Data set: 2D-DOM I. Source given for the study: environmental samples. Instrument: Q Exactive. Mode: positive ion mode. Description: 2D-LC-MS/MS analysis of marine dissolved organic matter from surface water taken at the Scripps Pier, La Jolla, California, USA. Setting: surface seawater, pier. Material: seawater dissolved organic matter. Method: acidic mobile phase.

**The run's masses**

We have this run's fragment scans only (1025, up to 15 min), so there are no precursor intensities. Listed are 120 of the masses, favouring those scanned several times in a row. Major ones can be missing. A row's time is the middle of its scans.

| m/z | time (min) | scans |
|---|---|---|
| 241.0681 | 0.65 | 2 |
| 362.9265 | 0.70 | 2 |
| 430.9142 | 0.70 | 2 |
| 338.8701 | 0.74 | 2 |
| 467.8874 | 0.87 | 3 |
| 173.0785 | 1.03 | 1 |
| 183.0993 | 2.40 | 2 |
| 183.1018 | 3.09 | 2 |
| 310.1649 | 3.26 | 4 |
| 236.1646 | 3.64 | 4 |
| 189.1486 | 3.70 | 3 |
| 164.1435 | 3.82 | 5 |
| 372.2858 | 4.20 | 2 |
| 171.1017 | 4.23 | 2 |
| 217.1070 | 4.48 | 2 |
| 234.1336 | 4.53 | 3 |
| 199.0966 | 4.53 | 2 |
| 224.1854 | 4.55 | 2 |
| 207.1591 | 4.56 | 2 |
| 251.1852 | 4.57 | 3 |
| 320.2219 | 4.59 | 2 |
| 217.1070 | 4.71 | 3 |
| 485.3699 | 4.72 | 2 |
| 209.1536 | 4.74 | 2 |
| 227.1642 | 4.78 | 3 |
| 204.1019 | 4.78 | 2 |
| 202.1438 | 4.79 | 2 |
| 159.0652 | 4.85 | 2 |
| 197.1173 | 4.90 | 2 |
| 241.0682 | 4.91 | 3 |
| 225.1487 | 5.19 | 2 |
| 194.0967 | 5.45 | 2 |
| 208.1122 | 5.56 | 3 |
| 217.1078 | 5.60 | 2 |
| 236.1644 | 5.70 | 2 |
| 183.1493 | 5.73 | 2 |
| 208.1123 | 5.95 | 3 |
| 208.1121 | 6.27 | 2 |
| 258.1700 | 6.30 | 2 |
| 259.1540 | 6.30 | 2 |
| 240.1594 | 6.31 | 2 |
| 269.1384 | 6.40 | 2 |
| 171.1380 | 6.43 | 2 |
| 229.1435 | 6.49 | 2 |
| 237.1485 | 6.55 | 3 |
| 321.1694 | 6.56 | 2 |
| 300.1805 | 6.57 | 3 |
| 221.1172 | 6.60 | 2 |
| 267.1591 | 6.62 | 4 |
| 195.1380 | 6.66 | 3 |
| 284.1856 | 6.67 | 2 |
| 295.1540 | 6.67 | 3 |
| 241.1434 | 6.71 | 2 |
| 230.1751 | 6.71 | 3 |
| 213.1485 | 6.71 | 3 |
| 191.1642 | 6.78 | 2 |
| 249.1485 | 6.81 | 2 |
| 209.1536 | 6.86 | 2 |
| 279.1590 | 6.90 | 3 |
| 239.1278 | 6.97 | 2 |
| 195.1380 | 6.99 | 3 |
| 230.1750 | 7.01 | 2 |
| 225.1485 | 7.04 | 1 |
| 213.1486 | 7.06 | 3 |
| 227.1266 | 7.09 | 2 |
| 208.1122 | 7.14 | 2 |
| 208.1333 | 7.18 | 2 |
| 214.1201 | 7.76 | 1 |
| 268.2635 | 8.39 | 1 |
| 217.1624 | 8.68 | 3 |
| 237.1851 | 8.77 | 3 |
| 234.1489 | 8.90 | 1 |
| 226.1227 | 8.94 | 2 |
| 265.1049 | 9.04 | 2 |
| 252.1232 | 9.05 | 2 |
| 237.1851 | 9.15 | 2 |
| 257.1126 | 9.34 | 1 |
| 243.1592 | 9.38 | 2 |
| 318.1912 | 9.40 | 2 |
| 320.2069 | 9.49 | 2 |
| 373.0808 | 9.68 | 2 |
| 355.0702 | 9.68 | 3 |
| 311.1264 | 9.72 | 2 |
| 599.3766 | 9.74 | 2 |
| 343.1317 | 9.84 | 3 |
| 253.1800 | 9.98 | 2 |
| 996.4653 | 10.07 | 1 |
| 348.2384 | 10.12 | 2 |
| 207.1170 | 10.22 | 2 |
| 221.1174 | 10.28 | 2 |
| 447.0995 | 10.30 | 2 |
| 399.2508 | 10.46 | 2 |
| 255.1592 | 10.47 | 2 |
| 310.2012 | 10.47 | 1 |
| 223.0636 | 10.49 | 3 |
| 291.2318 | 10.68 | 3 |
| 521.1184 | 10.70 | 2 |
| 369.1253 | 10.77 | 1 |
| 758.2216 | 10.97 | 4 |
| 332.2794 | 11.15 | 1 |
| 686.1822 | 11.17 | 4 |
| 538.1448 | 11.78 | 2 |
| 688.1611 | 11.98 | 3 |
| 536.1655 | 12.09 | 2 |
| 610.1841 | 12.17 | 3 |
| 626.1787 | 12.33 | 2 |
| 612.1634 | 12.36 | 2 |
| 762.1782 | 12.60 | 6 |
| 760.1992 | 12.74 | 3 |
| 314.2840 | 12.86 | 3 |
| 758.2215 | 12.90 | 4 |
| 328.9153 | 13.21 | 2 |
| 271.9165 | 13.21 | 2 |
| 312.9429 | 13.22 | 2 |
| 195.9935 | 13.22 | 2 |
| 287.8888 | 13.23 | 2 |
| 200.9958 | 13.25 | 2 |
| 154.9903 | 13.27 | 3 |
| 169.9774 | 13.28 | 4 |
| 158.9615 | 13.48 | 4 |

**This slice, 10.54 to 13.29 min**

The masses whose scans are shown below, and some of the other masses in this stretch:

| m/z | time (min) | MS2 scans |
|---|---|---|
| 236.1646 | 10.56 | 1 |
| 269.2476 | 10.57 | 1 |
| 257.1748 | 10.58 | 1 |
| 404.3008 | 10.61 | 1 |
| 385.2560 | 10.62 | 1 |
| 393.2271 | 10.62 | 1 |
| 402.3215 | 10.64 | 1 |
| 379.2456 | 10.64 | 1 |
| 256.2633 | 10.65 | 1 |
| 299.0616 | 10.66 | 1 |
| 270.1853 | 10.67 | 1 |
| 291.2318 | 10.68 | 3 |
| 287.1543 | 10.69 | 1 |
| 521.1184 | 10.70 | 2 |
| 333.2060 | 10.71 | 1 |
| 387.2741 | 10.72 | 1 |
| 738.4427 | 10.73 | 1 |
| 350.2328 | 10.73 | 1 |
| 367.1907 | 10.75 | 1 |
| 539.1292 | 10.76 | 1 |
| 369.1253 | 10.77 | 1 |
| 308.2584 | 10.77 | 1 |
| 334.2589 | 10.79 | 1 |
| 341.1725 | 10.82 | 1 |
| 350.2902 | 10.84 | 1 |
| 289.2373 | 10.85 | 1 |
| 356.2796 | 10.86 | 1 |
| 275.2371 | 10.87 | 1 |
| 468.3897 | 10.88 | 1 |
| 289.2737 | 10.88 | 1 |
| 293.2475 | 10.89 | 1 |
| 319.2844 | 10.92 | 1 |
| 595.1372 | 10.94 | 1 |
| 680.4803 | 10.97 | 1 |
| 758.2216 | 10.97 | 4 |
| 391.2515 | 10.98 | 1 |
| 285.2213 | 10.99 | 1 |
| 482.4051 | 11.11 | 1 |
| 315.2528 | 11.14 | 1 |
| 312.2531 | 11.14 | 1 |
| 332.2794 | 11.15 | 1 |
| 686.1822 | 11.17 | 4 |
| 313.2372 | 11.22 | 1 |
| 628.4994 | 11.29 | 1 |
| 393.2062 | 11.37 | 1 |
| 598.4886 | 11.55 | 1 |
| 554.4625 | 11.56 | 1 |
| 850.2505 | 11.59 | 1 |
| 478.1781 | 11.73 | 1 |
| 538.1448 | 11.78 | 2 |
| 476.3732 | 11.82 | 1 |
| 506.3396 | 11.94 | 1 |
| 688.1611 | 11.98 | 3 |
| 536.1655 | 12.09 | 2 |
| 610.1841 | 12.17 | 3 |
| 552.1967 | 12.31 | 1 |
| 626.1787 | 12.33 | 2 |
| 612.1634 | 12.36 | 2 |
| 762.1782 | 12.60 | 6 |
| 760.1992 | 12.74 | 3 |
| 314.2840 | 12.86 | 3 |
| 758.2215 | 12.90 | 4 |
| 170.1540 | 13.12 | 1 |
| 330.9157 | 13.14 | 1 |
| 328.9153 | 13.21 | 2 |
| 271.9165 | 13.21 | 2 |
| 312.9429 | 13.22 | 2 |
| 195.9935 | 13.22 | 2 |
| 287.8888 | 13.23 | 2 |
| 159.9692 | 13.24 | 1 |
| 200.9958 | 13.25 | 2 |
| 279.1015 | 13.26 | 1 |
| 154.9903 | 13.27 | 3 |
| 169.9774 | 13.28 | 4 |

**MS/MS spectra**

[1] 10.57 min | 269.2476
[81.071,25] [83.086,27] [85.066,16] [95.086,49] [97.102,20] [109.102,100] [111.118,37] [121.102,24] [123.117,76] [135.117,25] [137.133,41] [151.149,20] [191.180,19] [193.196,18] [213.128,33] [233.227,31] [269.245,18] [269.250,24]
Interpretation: The ion is C17H33O2+. Estimated probability 1.00.
Annotated peaks:
  269.250 = precursor
  269.245 = precursor
  233.227 = C17H29+ loss of 2 H2O
  193.196 = C14H25+ loss of C3H8O2
  191.180 = C14H23+
  151.149 = C11H19+
  137.133 = C10H17+
  135.117 = C10H15+
  123.117 = C9H15+
  121.102 = C9H13+
  111.118 = C8H15+
  109.102 = C8H13+
  97.102 = C7H13+
  95.086 = C7H11+
  85.066 = C5H9O+
  83.086 = C6H11+
  81.071 = C6H9+

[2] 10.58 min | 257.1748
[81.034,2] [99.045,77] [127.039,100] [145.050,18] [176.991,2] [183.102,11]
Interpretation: Likely formula C14H24O4 ([M+H]+, ion C14H25O4+). Estimated probability 0.98.
Annotated peaks:
  183.102 = C10H15O3+ loss of C4H10O
  145.050 = C6H9O4+
  127.039 = C6H7O3+
  99.045 = C5H7O2+

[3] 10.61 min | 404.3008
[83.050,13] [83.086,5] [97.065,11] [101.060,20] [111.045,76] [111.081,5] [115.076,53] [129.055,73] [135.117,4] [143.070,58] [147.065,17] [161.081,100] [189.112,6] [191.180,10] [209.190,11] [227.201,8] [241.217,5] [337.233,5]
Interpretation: Likely formula C21H38O6 ([M+NH4]+, ion C21H42NO6+). Estimated probability 0.99.
Annotated peaks:
  241.217 = C15H29O2+
  227.201 = C14H27O2+
  209.190 = C14H25O+
  191.180 = C14H23+
  189.112 = C9H17O4+
  161.081 = C7H13O4+
  147.065 = C6H11O4+
  143.070 = C7H11O3+
  135.117 = C10H15+
  129.055 = C6H9O3+
  115.076 = C6H11O2+
  111.081 = C7H11O+
  111.045 = C6H7O2+
  101.060 = C5H9O2+
  97.065 = C6H9O+
  83.086 = C6H11+
  83.050 = C5H7O+

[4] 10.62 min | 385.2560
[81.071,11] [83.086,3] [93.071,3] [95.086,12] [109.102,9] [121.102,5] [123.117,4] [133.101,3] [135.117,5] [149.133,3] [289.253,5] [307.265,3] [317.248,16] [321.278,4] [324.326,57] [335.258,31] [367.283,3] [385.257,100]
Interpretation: Tentative composition C19H38NaO6+. This ion alone may not settle the call.

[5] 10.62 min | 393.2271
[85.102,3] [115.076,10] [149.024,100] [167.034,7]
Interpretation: Likely formula C22H32O6 ([M+H]+, ion C22H33O6+). Estimated probability 0.99.
Annotated peaks:
  167.034 = C8H7O4+
  149.024 = C8H5O3+
  115.076 = C6H11O2+

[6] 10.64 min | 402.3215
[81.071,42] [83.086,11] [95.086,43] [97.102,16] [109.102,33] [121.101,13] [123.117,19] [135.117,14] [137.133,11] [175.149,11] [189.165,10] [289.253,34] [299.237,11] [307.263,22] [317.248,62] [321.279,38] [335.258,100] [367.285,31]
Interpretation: Likely formula C22H40O5 ([M+NH4]+, ion C22H44NO5+). Estimated probability 0.99.
Annotated peaks:
  367.285 = C22H39O4+ loss of H2O + NH3
  335.258 = C21H35O3+
  321.279 = C21H37O2+
  317.248 = C21H33O2+
  307.263 = C20H35O2+
  299.237 = C21H31O+
  289.253 = C20H33O+
  189.165 = C14H21+
  175.149 = C13H19+
  137.133 = C10H17+
  135.117 = C10H15+
  123.117 = C9H15+
  121.101 = C9H13+
  109.102 = C8H13+
  97.102 = C7H13+
  95.086 = C7H11+
  83.086 = C6H11+
  81.071 = C6H9+

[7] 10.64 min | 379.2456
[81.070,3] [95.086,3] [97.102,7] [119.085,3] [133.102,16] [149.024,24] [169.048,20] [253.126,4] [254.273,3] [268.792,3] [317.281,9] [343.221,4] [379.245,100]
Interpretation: Tentative composition C20H36NaO5+. Estimated probability 0.64.
Annotated peaks:
  379.245 = precursor
  169.048 = C6H10NaO4+
  133.102 = C10H13+
  119.085 = C9H11+
  97.102 = C7H13+
  95.086 = C7H11+
  81.070 = C6H9+

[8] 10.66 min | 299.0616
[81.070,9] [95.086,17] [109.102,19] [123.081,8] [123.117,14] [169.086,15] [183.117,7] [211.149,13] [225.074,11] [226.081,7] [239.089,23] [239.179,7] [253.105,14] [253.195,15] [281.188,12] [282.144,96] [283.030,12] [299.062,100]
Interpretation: By mass alone: 95.086 C7H11+, 81.070 C6H9+. Formula: undetermined. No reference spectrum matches.

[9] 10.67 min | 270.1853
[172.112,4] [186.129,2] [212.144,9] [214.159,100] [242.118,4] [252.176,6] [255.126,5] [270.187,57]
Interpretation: Likely formula C18H23NO ([M+H]+, ion C18H24NO+). Estimated probability 0.87. Likely class: Indoles and derivatives.
Annotated peaks:
  270.187 = precursor
  252.176 = C18H22N+ loss of H2O
  214.159 = C15H20N+ loss of C3H4O
  212.144 = C15H18N+ loss of C3H6O

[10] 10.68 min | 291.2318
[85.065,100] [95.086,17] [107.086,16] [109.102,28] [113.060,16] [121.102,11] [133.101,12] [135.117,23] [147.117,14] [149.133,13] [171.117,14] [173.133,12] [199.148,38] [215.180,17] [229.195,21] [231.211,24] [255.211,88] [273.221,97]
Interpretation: Likely formula C19H30O2 ([M+H]+, ion C19H31O2+). Estimated probability 0.74.
Annotated peaks:
  273.221 = C19H29O+ loss of H2O
  255.211 = C19H27+ loss of 2 H2O
  231.211 = C17H27+ loss of C2H4O2
  229.195 = C17H25+ loss of C2H6O2
  215.180 = C16H23+ loss of C3H8O2
  173.133 = C13H17+
  149.133 = C11H17+
  147.117 = C11H15+
  135.117 = C10H15+
  133.101 = C10H13+
  121.102 = C9H13+
  113.060 = C6H9O2+
  109.102 = C8H13+
  107.086 = C8H11+
  95.086 = C7H11+
  85.065 = C5H9O+

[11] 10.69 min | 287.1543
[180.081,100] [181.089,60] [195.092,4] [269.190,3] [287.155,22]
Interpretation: Likely formula C20H18N2 ([M+H]+, ion C20H19N2+). Estimated probability 0.72.
Annotated peaks:
  287.155 = precursor
  181.089 = C13H11N+•
  180.081 = C13H10N+

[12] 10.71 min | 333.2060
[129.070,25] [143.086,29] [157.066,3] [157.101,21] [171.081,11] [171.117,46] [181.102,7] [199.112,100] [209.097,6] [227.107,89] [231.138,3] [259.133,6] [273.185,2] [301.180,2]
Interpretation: Likely formula C20H28O4 ([M+H]+, ion C20H29O4+). Estimated probability 0.94.
Annotated peaks:
  259.133 = C16H19O3+ loss of C4H10O
  199.112 = C14H15O+
  181.102 = C14H13+
  171.117 = C13H15+
  171.081 = C12H11O+
  157.101 = C12H13+
  143.086 = C11H11+
  129.070 = C10H9+

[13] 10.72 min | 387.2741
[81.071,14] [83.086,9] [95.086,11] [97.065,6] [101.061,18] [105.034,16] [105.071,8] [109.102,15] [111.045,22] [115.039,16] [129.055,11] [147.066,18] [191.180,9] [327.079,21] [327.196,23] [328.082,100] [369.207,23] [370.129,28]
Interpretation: Tentative composition C21H39O6+.

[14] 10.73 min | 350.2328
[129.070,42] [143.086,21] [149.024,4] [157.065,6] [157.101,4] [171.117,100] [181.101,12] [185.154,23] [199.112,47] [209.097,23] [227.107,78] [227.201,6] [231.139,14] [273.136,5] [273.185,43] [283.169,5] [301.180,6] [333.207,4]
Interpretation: Appears at about the same time as scan 12, and together they fit one molecule, C20H28O4, as [M+H]+ there and [M+NH4]+ here. So this ion is probably C20H32NO4+.
Annotated peaks:
  333.207 = C20H29O4+ loss of NH3
  301.180 = C19H25O3+
  283.169 = C19H23O2+
  273.185 = C18H25O2+ loss of C2H7NO2
  231.139 = C15H19O2+
  227.201 = C14H27O2+
  185.154 = C11H21O2+
  181.101 = C14H13+
  171.117 = C13H15+
  157.065 = C11H9O+
  149.024 = C8H5O3+
  143.086 = C11H11+
  129.070 = C10H9+

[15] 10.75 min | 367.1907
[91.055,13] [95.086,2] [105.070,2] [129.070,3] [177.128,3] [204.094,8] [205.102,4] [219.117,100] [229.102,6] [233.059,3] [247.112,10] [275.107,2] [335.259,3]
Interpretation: Tentative composition C23H27O4+. Estimated probability 0.84.
Annotated peaks:
  247.112 = C18H15O+
  219.117 = C17H15+
  91.055 = C7H7+

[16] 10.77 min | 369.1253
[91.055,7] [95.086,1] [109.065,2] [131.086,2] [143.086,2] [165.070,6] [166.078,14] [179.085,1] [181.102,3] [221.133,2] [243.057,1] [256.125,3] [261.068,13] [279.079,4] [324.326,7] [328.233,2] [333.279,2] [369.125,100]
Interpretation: Likely formula C21H21O4P ([M+H]+, ion C21H22O4P+). Estimated probability 0.97.
Ranked candidates for C21H21O4P [M+H]+:
  Tris(4-methylphenyl) phosphate, Cc1ccc(OP(=O)(Oc2ccc(C)cc2)Oc2ccc(C)cc2)cc1, p=0.20
  Tri-o-tolyl phosphate, Cc1ccccc1OP(=O)(Oc1ccccc1C)Oc1ccccc1C, p=0.16
  Tri-m-Tolyl Phosphate, Cc1cccc(OP(=O)(Oc2cccc(C)c2)Oc2cccc(C)c2)c1, p=0.08
  not listed, p=0.56
Annotated peaks:
  369.125 = precursor
  279.079 = C14H16O4P+ loss of C7H6
  261.068 = C14H14O3P+
  256.125 = C20H16+•
  221.133 = C17H17+
  181.102 = C14H13+
  179.085 = C14H11+
  166.078 = C13H10+•
  165.070 = C13H9+
  143.086 = C11H11+
  131.086 = C10H11+
  109.065 = C7H9O+
  95.086 = C7H11+
  91.055 = C7H7+

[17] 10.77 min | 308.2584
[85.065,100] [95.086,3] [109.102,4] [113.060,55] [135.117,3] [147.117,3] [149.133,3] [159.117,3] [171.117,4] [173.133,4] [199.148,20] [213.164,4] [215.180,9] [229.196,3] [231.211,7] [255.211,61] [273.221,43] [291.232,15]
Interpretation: The ion is C19H34NO2+. Estimated probability 1.00.
Annotated peaks:
  291.232 = C19H31O2+ loss of NH3
  273.221 = C19H29O+ loss of H2O + NH3
  255.211 = C19H27+ loss of 2 H2O + NH3
  231.211 = C17H27+ loss of C2H7NO2
  215.180 = C16H23+
  113.060 = C6H9O2+
  85.065 = C5H9O+

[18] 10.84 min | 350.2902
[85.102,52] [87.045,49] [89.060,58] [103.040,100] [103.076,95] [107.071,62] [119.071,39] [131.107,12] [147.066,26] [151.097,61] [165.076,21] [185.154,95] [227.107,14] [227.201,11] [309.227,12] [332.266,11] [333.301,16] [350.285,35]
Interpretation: Likely formula C18H36O5 ([M+NH4]+, ion C18H40NO5+). Estimated probability 0.97.
Annotated peaks:
  185.154 = C11H21O2+
  165.076 = C6H13O5+
  151.097 = C6H15O4+
  147.066 = C6H11O4+
  131.107 = C7H15O2+
  119.071 = C5H11O3+
  107.071 = C4H11O3+
  103.076 = C5H11O2+
  103.040 = C4H7O3+
  87.045 = C4H7O2+
  85.102 = C6H13+

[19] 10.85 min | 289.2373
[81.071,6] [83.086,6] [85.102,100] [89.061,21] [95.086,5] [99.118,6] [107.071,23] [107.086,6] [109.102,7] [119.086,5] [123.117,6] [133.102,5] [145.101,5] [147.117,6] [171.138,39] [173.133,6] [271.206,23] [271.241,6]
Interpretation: Likely formula C16H32O4 ([M+H]+, ion C16H33O4+). Estimated probability 0.94. Likely class: Fatty Acyls.
Annotated peaks:
  173.133 = C13H17+
  171.138 = C10H19O2+
  147.117 = C11H15+
  145.101 = C11H13+
  133.102 = C10H13+
  123.117 = C9H15+
  119.086 = C9H11+
  109.102 = C8H13+
  107.086 = C8H11+
  107.071 = C4H11O3+
  99.118 = C7H15+
  95.086 = C7H11+
  85.102 = C6H13+
  83.086 = C6H11+
  81.071 = C6H9+

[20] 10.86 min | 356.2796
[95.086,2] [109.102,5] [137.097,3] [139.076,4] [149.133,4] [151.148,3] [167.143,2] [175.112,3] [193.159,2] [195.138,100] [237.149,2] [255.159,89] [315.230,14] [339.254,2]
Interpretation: Likely formula C20H34O4 ([M+NH4]+, ion C20H38NO4+). Estimated probability 0.87.
Annotated peaks:
  255.159 = C14H23O4+
  195.138 = C12H19O2+
  149.133 = C11H17+
  139.076 = C8H11O2+
  109.102 = C8H13+

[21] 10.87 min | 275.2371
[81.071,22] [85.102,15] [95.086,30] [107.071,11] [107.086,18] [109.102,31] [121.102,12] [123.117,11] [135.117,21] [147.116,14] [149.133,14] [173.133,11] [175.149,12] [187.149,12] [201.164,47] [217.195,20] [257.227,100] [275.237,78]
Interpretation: The ion is C19H31O+. Estimated probability 1.00.
Annotated peaks:
  275.237 = precursor
  257.227 = C19H29+ loss of H2O
  217.195 = C16H25+ loss of C3H6O
  201.164 = C15H21+ loss of C4H10O
  187.149 = C14H19+ loss of C5H12O
  175.149 = C13H19+
  173.133 = C13H17+
  149.133 = C11H17+
  147.116 = C11H15+
  135.117 = C10H15+
  123.117 = C9H15+
  121.102 = C9H13+
  109.102 = C8H13+
  107.086 = C8H11+
  95.086 = C7H11+
  85.102 = C6H13+
  81.071 = C6H9+

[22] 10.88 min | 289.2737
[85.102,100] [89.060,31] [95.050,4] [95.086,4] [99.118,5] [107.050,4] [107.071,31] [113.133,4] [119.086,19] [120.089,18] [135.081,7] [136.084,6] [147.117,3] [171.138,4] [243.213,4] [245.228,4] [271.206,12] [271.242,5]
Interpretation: Likely formula C17H36O3 ([M+H]+, ion C17H37O3+). Estimated probability 0.93.
Annotated peaks:
  107.071 = C4H11O3+
  99.118 = C7H15+
  85.102 = C6H13+

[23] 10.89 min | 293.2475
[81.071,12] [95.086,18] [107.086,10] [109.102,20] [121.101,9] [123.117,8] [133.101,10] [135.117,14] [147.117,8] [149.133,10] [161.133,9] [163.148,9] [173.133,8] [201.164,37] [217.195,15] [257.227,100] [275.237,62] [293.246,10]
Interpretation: Likely formula C19H32O2 ([M+H]+, ion C19H33O2+). Estimated probability 0.86.
Annotated peaks:
  293.246 = precursor
  275.237 = C19H31O+ loss of H2O
  257.227 = C19H29+ loss of 2 H2O
  217.195 = C16H25+ loss of C3H8O2
  163.148 = C12H19+
  161.133 = C12H17+
  149.133 = C11H17+
  147.117 = C11H15+
  135.117 = C10H15+
  133.101 = C10H13+
  123.117 = C9H15+
  121.101 = C9H13+
  109.102 = C8H13+
  107.086 = C8H11+
  95.086 = C7H11+
  81.071 = C6H9+

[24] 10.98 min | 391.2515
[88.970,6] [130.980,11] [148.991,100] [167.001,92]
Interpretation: Likely formula C20H38O5S ([M+H]+, ion C20H39O5S+). Estimated probability 0.88.
Ranked candidates for C20H38O5S [M+H]+:
  CCCCC(CC)COC(=O)CS(=O)CC(=O)OCC(CC)CCCC (in silico), p=0.13
  bis(2-ethylhexyl) 2-hydroxysulfanylbutanedioate, CCCCC(CC)COC(=O)CC(SO)C(=O)OCC(CC)CCCC, p=0.04
  not listed, p=0.83
Annotated peaks:
  167.001 = C4H7O5S+
  148.991 = C4H5O4S+
  130.980 = C4H3O3S+
  88.970 = C2HO2S+

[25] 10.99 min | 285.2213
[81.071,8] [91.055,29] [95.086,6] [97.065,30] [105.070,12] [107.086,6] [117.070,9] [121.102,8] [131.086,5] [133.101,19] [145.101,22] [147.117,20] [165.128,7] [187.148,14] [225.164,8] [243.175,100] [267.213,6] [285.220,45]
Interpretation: The ion is C20H29O+. Estimated probability 0.99. Likely class: Prenol lipids.
Annotated peaks:
  285.220 = precursor
  243.175 = C17H23O+ loss of C3H6
  225.164 = C17H21+ loss of C3H8O
  187.148 = C14H19+ loss of C6H10O
  165.128 = C11H17O+
  147.117 = C11H15+
  145.101 = C11H13+
  133.101 = C10H13+
  131.086 = C10H11+
  121.102 = C9H13+
  117.070 = C9H9+
  107.086 = C8H11+
  105.070 = C8H9+
  97.065 = C6H9O+
  95.086 = C7H11+
  91.055 = C7H7+
  81.071 = C6H9+

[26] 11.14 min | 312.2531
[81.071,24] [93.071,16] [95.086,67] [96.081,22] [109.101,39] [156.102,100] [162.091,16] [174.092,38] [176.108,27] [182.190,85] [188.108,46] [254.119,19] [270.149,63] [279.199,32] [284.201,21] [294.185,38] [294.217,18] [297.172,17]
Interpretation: Tentative composition C18H34NO3+.

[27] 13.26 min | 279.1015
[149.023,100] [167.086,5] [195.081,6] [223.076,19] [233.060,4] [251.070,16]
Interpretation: Tentative composition C18H15O3+. Estimated probability 0.79.
Annotated peaks:
  251.070 = C16H11O3+ loss of C2H4
  233.060 = C16H9O2+ loss of C2H6O
  223.076 = C15H11O2+ loss of C3H4O
  195.081 = C14H11O+ loss of C4H4O2
  167.086 = C13H11+
  149.023 = C8H5O3+

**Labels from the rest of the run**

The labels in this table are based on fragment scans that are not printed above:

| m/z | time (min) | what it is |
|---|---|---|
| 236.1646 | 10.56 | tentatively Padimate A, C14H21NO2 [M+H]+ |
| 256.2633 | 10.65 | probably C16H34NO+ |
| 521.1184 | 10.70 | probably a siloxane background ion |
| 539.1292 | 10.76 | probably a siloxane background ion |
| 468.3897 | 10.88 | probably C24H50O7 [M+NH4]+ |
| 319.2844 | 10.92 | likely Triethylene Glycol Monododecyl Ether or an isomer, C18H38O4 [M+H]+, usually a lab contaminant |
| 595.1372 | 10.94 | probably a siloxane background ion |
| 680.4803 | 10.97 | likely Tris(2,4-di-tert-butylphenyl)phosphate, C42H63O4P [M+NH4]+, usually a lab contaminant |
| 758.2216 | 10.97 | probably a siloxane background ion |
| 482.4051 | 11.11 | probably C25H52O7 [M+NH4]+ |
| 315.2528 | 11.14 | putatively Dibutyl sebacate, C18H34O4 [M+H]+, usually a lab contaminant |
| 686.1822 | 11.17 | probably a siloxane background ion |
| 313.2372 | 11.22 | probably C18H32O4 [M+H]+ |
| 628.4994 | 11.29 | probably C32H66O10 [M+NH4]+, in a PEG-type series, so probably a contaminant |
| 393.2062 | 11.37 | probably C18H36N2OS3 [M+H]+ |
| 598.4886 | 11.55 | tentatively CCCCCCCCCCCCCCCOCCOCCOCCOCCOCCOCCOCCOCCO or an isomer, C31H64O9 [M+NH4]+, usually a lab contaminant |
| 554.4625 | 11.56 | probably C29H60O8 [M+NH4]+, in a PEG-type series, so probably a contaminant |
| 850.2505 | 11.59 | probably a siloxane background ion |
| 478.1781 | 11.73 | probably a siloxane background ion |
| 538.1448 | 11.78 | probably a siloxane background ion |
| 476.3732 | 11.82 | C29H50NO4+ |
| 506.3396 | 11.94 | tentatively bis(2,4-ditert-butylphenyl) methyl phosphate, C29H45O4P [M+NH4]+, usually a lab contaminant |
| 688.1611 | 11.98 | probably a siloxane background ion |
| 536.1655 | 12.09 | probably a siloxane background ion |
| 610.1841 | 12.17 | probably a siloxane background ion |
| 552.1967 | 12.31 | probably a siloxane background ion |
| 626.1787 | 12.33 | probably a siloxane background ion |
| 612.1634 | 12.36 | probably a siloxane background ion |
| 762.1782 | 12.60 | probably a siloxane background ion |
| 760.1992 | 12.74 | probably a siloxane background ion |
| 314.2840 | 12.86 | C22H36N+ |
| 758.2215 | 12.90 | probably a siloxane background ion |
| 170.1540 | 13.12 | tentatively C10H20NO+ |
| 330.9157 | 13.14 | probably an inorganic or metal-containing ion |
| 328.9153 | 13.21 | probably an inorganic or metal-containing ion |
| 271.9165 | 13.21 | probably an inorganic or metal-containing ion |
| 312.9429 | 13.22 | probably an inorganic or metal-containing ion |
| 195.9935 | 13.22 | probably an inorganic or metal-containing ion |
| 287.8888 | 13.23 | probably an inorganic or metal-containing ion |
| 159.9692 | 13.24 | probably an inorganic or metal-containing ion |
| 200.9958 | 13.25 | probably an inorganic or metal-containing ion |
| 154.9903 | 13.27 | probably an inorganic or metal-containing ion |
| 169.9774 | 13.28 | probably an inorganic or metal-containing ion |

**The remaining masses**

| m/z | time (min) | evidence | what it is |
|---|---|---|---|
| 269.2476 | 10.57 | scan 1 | C17H33O2+ |
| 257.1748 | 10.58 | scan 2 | probably C14H24O4 [M+H]+ |
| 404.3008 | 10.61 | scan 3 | probably C21H38O6 [M+NH4]+ |
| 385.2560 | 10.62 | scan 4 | tentatively C19H38NaO6+ |
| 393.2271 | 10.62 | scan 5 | probably C22H32O6 [M+H]+ |
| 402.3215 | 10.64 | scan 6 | probably C22H40O5 [M+NH4]+ |
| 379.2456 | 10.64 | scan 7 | tentatively C20H36NaO5+ |
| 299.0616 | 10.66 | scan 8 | unknown |
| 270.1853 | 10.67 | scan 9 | probably C18H23NO [M+H]+ |
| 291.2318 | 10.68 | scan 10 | probably C19H30O2 [M+H]+ |
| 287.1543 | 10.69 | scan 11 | probably C20H18N2 [M+H]+ |
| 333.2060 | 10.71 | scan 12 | probably C20H28O4 [M+H]+ |
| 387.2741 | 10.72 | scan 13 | tentatively C21H39O6+ |
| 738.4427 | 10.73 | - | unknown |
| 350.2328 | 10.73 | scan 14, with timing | probably [M+NH4]+ of the molecule that gives 333.2060 (C20H28O4) |
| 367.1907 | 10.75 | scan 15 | tentatively C23H27O4+ |
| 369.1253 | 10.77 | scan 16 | probably C21H21O4P [M+H]+ |
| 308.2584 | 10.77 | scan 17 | C19H34NO2+ |
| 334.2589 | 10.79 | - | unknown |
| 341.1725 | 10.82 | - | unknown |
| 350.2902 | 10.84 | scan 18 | probably C18H36O5 [M+NH4]+ |
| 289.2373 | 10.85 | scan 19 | probably C16H32O4 [M+H]+ |
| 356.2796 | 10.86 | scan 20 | probably C20H34O4 [M+NH4]+ |
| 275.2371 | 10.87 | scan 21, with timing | probably [M+H-H2O]+ of the molecule that gives 293.2475 (C19H32O2) |
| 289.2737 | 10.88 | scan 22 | probably C17H36O3 [M+H]+ |
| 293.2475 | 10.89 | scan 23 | probably C19H32O2 [M+H]+ |
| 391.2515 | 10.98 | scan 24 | probably C20H38O5S [M+H]+ |
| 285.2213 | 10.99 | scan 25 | C20H29O+ |
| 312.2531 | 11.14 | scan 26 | tentatively C18H34NO3+ |
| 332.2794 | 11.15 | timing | probably [M+NH4]+ of the molecule that gives 315.2528 (putatively Dibutyl sebacate), usually a lab contaminant |
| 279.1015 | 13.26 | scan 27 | tentatively C18H15O3+ |

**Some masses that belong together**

- At 10.71 min, 2 masses probably come from one molecule, C20H28O4: 333.2060 [M+H]+ and 350.2328 [M+NH4]+.
- At 10.89 min, 2 masses probably come from one molecule, C19H32O2: 293.2475 [M+H]+ and 275.2371 [M+H-H2O]+.
- At 11.14 min, 2 masses probably come from one molecule, putatively Dibutyl sebacate (C18H34O4), usually a lab contaminant: 315.2528 [M+H]+ and 332.2794 [M+NH4]+.